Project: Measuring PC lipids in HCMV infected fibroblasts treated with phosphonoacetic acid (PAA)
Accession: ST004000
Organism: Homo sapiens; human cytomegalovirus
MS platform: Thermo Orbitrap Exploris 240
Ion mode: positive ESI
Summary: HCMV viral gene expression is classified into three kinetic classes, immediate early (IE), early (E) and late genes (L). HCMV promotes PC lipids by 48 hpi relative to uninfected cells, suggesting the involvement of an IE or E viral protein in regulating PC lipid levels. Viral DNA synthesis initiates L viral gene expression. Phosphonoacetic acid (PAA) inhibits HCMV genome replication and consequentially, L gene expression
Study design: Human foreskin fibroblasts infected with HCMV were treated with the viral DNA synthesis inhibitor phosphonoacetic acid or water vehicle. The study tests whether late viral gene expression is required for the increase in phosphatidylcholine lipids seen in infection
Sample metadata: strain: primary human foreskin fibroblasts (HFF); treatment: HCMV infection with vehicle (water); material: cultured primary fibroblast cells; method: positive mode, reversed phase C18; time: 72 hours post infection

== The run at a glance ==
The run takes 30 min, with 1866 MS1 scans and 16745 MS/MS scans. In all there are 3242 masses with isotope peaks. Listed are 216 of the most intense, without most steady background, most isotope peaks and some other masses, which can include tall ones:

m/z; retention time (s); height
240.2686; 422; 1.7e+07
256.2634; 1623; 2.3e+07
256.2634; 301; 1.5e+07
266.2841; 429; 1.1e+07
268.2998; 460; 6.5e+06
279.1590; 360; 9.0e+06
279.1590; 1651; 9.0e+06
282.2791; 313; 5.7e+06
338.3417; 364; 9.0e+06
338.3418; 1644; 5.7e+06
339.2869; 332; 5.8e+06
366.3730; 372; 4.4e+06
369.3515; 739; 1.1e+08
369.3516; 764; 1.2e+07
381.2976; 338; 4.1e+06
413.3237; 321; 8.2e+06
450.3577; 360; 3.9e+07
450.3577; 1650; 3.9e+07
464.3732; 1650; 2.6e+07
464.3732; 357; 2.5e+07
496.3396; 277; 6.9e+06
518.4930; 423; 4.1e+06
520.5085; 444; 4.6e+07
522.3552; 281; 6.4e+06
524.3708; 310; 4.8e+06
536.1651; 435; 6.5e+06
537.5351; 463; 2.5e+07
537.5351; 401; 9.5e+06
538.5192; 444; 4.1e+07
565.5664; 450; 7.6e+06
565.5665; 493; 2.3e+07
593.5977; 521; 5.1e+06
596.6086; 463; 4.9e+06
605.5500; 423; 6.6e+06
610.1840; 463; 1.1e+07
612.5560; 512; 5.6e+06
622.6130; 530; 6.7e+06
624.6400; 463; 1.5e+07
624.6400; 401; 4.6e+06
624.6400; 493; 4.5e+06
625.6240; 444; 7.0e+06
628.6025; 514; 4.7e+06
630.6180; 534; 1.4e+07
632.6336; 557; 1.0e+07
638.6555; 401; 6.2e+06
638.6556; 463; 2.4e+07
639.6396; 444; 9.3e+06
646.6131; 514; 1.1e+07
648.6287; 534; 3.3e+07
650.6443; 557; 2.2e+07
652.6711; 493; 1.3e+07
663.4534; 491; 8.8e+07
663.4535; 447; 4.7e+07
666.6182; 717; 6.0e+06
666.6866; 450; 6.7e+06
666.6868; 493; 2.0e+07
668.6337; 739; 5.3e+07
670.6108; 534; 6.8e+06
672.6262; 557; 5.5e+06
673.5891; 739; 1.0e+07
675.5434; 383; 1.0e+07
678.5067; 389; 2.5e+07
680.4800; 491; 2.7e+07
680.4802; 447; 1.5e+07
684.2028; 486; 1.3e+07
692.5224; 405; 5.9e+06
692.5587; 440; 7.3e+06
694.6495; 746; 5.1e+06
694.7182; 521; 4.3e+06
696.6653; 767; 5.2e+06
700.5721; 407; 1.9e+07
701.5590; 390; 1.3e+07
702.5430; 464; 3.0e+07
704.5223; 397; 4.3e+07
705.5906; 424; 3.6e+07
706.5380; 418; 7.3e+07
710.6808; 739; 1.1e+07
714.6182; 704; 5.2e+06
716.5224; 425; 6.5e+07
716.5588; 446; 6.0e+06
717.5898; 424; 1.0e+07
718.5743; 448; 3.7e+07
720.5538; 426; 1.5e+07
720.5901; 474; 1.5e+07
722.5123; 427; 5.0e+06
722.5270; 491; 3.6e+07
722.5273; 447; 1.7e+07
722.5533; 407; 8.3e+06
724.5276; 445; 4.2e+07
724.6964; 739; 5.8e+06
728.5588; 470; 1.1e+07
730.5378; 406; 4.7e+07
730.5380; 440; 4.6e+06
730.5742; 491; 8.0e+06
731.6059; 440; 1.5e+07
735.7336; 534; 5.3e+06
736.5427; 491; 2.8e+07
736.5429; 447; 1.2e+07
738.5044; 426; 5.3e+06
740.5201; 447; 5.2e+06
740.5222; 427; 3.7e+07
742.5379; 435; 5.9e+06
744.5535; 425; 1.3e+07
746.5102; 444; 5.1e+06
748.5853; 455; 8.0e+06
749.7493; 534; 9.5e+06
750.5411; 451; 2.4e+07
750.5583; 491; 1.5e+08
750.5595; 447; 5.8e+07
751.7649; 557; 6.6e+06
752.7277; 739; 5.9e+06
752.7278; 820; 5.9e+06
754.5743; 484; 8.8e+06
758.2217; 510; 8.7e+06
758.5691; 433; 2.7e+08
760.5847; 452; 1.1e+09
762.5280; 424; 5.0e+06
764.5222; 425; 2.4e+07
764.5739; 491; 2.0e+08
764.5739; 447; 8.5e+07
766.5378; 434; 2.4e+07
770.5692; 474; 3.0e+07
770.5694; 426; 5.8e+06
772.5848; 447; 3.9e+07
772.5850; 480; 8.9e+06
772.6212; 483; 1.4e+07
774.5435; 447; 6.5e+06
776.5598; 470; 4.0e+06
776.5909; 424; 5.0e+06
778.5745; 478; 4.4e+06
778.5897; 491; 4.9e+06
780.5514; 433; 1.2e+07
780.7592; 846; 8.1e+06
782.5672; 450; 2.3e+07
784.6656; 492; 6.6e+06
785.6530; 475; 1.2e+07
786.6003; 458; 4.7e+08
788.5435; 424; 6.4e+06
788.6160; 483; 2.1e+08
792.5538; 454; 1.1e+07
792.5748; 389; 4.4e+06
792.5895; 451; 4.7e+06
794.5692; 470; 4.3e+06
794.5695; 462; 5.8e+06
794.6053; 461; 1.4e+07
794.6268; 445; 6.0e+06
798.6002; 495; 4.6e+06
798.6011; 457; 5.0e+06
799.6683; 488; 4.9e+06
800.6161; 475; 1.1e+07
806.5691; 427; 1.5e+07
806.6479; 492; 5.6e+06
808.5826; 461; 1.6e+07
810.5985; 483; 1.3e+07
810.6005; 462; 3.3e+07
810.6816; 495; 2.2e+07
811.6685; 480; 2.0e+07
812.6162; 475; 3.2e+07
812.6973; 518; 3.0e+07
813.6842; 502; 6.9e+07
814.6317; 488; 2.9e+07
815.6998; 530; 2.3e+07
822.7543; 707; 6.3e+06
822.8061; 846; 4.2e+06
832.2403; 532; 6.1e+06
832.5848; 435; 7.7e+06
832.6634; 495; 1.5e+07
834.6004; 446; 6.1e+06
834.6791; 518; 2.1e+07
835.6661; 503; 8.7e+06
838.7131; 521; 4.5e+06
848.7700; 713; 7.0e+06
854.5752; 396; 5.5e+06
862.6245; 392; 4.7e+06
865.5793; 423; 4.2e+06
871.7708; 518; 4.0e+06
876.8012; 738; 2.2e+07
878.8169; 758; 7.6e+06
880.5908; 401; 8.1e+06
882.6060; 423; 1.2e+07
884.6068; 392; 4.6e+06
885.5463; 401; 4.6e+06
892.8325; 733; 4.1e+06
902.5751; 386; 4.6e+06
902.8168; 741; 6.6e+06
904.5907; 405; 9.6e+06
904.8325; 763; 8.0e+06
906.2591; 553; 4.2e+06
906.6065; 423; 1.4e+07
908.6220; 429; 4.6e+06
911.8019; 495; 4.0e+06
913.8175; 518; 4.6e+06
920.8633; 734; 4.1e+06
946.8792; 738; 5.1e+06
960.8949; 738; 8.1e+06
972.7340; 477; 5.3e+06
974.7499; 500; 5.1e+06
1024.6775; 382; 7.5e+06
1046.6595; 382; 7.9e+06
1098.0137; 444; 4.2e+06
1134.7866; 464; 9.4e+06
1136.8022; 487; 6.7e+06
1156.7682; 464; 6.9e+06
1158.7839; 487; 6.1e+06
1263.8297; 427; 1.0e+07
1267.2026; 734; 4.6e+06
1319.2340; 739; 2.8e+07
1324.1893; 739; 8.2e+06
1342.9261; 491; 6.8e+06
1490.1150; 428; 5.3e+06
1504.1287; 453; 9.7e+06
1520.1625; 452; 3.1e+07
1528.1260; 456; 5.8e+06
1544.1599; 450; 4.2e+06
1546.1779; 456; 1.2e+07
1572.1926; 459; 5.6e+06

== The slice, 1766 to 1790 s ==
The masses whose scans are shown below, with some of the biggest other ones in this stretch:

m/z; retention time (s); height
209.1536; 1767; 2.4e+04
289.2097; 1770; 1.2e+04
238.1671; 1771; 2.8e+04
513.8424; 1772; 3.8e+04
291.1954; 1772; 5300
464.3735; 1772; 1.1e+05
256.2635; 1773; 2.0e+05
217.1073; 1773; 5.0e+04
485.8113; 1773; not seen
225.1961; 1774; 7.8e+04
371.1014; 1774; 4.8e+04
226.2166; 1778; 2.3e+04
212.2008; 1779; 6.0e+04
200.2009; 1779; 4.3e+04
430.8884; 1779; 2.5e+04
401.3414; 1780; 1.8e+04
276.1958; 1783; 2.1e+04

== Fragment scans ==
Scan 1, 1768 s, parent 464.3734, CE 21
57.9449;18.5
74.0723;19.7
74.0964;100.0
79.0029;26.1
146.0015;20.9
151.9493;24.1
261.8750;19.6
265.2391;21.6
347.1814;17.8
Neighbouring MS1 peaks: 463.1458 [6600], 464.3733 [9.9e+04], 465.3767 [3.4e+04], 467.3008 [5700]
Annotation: Ion formula probably C28H50NO4+. Confidence 0.51.
Peaks:
  m/z 74.0964 C4H12N+

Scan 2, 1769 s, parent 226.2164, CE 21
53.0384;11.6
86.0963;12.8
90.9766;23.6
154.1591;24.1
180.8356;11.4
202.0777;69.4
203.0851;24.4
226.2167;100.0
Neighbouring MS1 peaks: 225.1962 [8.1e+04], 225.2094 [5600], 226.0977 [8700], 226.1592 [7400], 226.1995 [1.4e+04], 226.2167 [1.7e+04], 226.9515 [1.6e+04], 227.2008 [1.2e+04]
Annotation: Ion formula probably C14H28NO+. This scan alone may not settle the call. The spectrum may be mixed.

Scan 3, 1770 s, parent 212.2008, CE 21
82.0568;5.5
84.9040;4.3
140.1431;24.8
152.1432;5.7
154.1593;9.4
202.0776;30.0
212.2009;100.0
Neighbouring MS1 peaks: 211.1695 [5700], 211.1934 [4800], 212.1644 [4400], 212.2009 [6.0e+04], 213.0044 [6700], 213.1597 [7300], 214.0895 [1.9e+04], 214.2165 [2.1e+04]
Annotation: Ion formula probably C13H26NO+.

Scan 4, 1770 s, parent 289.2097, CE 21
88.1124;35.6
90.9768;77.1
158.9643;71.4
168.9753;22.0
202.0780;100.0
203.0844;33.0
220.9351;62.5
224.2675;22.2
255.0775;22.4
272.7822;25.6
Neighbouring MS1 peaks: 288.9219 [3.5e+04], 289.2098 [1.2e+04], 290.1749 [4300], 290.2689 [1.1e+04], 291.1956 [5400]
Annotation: Likely inorganic or metal-containing ion. This scan alone may not settle the call. Confidence 0.78. The spectrum may be mixed.

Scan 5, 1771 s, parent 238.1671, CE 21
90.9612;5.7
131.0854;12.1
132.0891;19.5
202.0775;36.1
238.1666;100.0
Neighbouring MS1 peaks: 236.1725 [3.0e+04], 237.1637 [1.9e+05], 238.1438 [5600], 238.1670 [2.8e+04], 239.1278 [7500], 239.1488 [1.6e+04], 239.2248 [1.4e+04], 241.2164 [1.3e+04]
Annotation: Ion formula probably C18H21+. What was isolated is the M+1 isotope of that ion.

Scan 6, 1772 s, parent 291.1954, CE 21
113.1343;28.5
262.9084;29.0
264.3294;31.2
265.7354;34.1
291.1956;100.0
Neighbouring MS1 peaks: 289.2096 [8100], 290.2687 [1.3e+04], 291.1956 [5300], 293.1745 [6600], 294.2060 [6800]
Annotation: Ion formula probably C18H27O3+.

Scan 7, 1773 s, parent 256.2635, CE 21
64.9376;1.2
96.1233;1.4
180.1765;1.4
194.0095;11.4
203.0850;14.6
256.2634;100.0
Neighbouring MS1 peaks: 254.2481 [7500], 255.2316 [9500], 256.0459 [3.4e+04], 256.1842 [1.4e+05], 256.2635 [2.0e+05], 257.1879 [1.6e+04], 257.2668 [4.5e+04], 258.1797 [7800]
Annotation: Ion formula probably C16H34NO+.

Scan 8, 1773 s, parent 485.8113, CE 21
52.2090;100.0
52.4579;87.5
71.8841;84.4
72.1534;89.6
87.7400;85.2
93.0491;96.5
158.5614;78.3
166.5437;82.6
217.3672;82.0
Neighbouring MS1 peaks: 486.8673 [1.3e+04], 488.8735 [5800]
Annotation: Likely inorganic or metal-containing ion. This scan alone may not settle the call. Confidence 0.78.

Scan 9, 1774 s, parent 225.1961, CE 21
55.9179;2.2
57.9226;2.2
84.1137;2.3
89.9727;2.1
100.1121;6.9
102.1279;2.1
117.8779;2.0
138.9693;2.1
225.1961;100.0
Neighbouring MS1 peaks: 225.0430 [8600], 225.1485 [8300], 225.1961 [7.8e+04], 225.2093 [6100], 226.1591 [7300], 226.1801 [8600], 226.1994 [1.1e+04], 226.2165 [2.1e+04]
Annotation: [M+H]+ of C13H24N2O; best candidate, uncertain: Dicyclohexylurea, O=C(NC1CCCCC1)NC1CCCCC1.

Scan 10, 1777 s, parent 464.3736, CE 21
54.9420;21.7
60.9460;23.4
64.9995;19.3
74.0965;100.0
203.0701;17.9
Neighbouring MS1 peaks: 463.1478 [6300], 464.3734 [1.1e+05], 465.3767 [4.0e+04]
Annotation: Ion formula probably C28H50NO4+. This scan alone may not settle the call. Confidence 0.72.
Peaks:
  m/z 203.0701 C12H11O3+
  m/z 74.0965 C4H12N+

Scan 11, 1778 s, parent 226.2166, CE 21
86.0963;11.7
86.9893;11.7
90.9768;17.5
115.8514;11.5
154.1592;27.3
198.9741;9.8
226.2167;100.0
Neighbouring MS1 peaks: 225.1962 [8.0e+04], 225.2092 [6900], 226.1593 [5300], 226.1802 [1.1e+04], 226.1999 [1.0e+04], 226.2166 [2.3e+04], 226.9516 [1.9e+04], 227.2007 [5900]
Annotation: C14H28NO+; most likely C14H27NO as [M+H]+. No structure assigned. The spectrum may be mixed.

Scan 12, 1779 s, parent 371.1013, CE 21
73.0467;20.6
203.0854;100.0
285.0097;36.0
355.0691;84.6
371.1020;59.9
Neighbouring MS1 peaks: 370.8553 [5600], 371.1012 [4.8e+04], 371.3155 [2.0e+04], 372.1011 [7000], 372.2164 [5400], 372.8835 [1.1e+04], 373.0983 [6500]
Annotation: Likely siloxane background ion. Confidence 0.95.

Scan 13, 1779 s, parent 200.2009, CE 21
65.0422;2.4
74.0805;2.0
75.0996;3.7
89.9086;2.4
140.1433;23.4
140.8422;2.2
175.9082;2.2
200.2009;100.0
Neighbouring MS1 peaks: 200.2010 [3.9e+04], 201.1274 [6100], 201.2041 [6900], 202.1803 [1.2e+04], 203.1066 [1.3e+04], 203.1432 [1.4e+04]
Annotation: C12H26NO+; most likely C12H25NO as [M+H]+. No structure assigned. Confidence 0.86.
Peaks:
  m/z 200.2009 C12H26NO+ precursor
  m/z 140.1433 C9H18N+ loss of C3H8O

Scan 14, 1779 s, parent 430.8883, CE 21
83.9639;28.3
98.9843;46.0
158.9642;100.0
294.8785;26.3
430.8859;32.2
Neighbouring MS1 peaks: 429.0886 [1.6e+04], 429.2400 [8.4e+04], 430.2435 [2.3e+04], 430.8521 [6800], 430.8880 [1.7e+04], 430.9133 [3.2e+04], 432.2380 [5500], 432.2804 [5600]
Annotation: Likely inorganic or metal-containing ion. Confidence 0.65. The spectrum may be mixed.

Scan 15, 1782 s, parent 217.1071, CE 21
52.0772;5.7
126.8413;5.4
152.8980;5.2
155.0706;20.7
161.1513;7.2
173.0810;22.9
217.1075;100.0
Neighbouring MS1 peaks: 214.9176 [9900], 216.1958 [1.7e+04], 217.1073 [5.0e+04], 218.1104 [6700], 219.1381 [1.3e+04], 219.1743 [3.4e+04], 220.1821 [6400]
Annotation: No annotation.

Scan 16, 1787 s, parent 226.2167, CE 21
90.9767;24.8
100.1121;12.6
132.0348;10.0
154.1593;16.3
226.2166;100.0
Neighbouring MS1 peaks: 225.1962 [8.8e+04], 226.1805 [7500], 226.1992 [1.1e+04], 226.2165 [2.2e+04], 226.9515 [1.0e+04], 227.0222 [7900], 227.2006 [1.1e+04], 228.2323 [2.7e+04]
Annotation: Ion formula probably C14H28NO+. This scan alone may not settle the call.

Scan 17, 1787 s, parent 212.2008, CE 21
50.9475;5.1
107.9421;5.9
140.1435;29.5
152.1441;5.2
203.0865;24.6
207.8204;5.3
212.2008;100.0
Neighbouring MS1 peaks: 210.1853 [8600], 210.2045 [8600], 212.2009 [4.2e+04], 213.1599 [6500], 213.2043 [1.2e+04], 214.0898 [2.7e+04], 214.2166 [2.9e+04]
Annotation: Ion formula probably C13H26NO+.

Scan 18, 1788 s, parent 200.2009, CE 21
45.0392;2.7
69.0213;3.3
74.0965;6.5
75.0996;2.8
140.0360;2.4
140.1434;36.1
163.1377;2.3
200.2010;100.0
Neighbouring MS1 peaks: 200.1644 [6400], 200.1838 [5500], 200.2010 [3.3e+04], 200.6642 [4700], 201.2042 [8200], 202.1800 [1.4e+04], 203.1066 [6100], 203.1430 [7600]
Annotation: C12H26NO+; most likely C12H25NO as [M+H]+. No structure assigned. Confidence 0.80.
Peaks:
  m/z 200.2010 C12H26NO+ precursor
  m/z 140.1434 C9H18N+ loss of C3H8O
  m/z 74.0965 C4H12N+ loss of C8H14O

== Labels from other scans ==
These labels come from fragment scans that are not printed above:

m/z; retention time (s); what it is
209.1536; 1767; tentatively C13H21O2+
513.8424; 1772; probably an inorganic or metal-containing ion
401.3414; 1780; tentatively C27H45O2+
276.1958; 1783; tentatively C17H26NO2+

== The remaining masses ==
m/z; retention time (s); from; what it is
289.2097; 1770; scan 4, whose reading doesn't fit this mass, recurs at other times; unassigned (perhaps background, or a peak's tail)
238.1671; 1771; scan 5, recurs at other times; perhaps an isotope peak of C18H21+ (perhaps background, or a peak's tail)
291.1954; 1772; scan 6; tentatively C18H27O3+
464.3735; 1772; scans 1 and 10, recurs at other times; tentatively C28H50NO4+ (perhaps background, or a peak's tail)
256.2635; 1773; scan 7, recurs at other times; tentatively C16H34NO+ (perhaps background, or a peak's tail)
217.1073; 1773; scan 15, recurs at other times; unassigned (perhaps background, or a peak's tail)
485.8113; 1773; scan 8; probably an inorganic or metal-containing ion (not in the survey scan, so doubtful)
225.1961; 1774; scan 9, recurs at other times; tentatively Dicyclohexylurea, C13H24N2O [M+H]+, usually a lab contaminant (perhaps background, or a peak's tail)
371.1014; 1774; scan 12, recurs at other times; probably a siloxane background ion (perhaps background, or a peak's tail)
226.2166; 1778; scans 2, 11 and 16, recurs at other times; probably C14H27NO [M+H]+ (the spectrum may be mixed) (perhaps background, or a peak's tail)
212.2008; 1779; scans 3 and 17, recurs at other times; tentatively C13H26NO+ (perhaps background, or a peak's tail)
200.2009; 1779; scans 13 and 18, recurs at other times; probably C12H25NO [M+H]+ (perhaps background, or a peak's tail)
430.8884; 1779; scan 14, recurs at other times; probably an inorganic or metal-containing ion (perhaps background, or a peak's tail)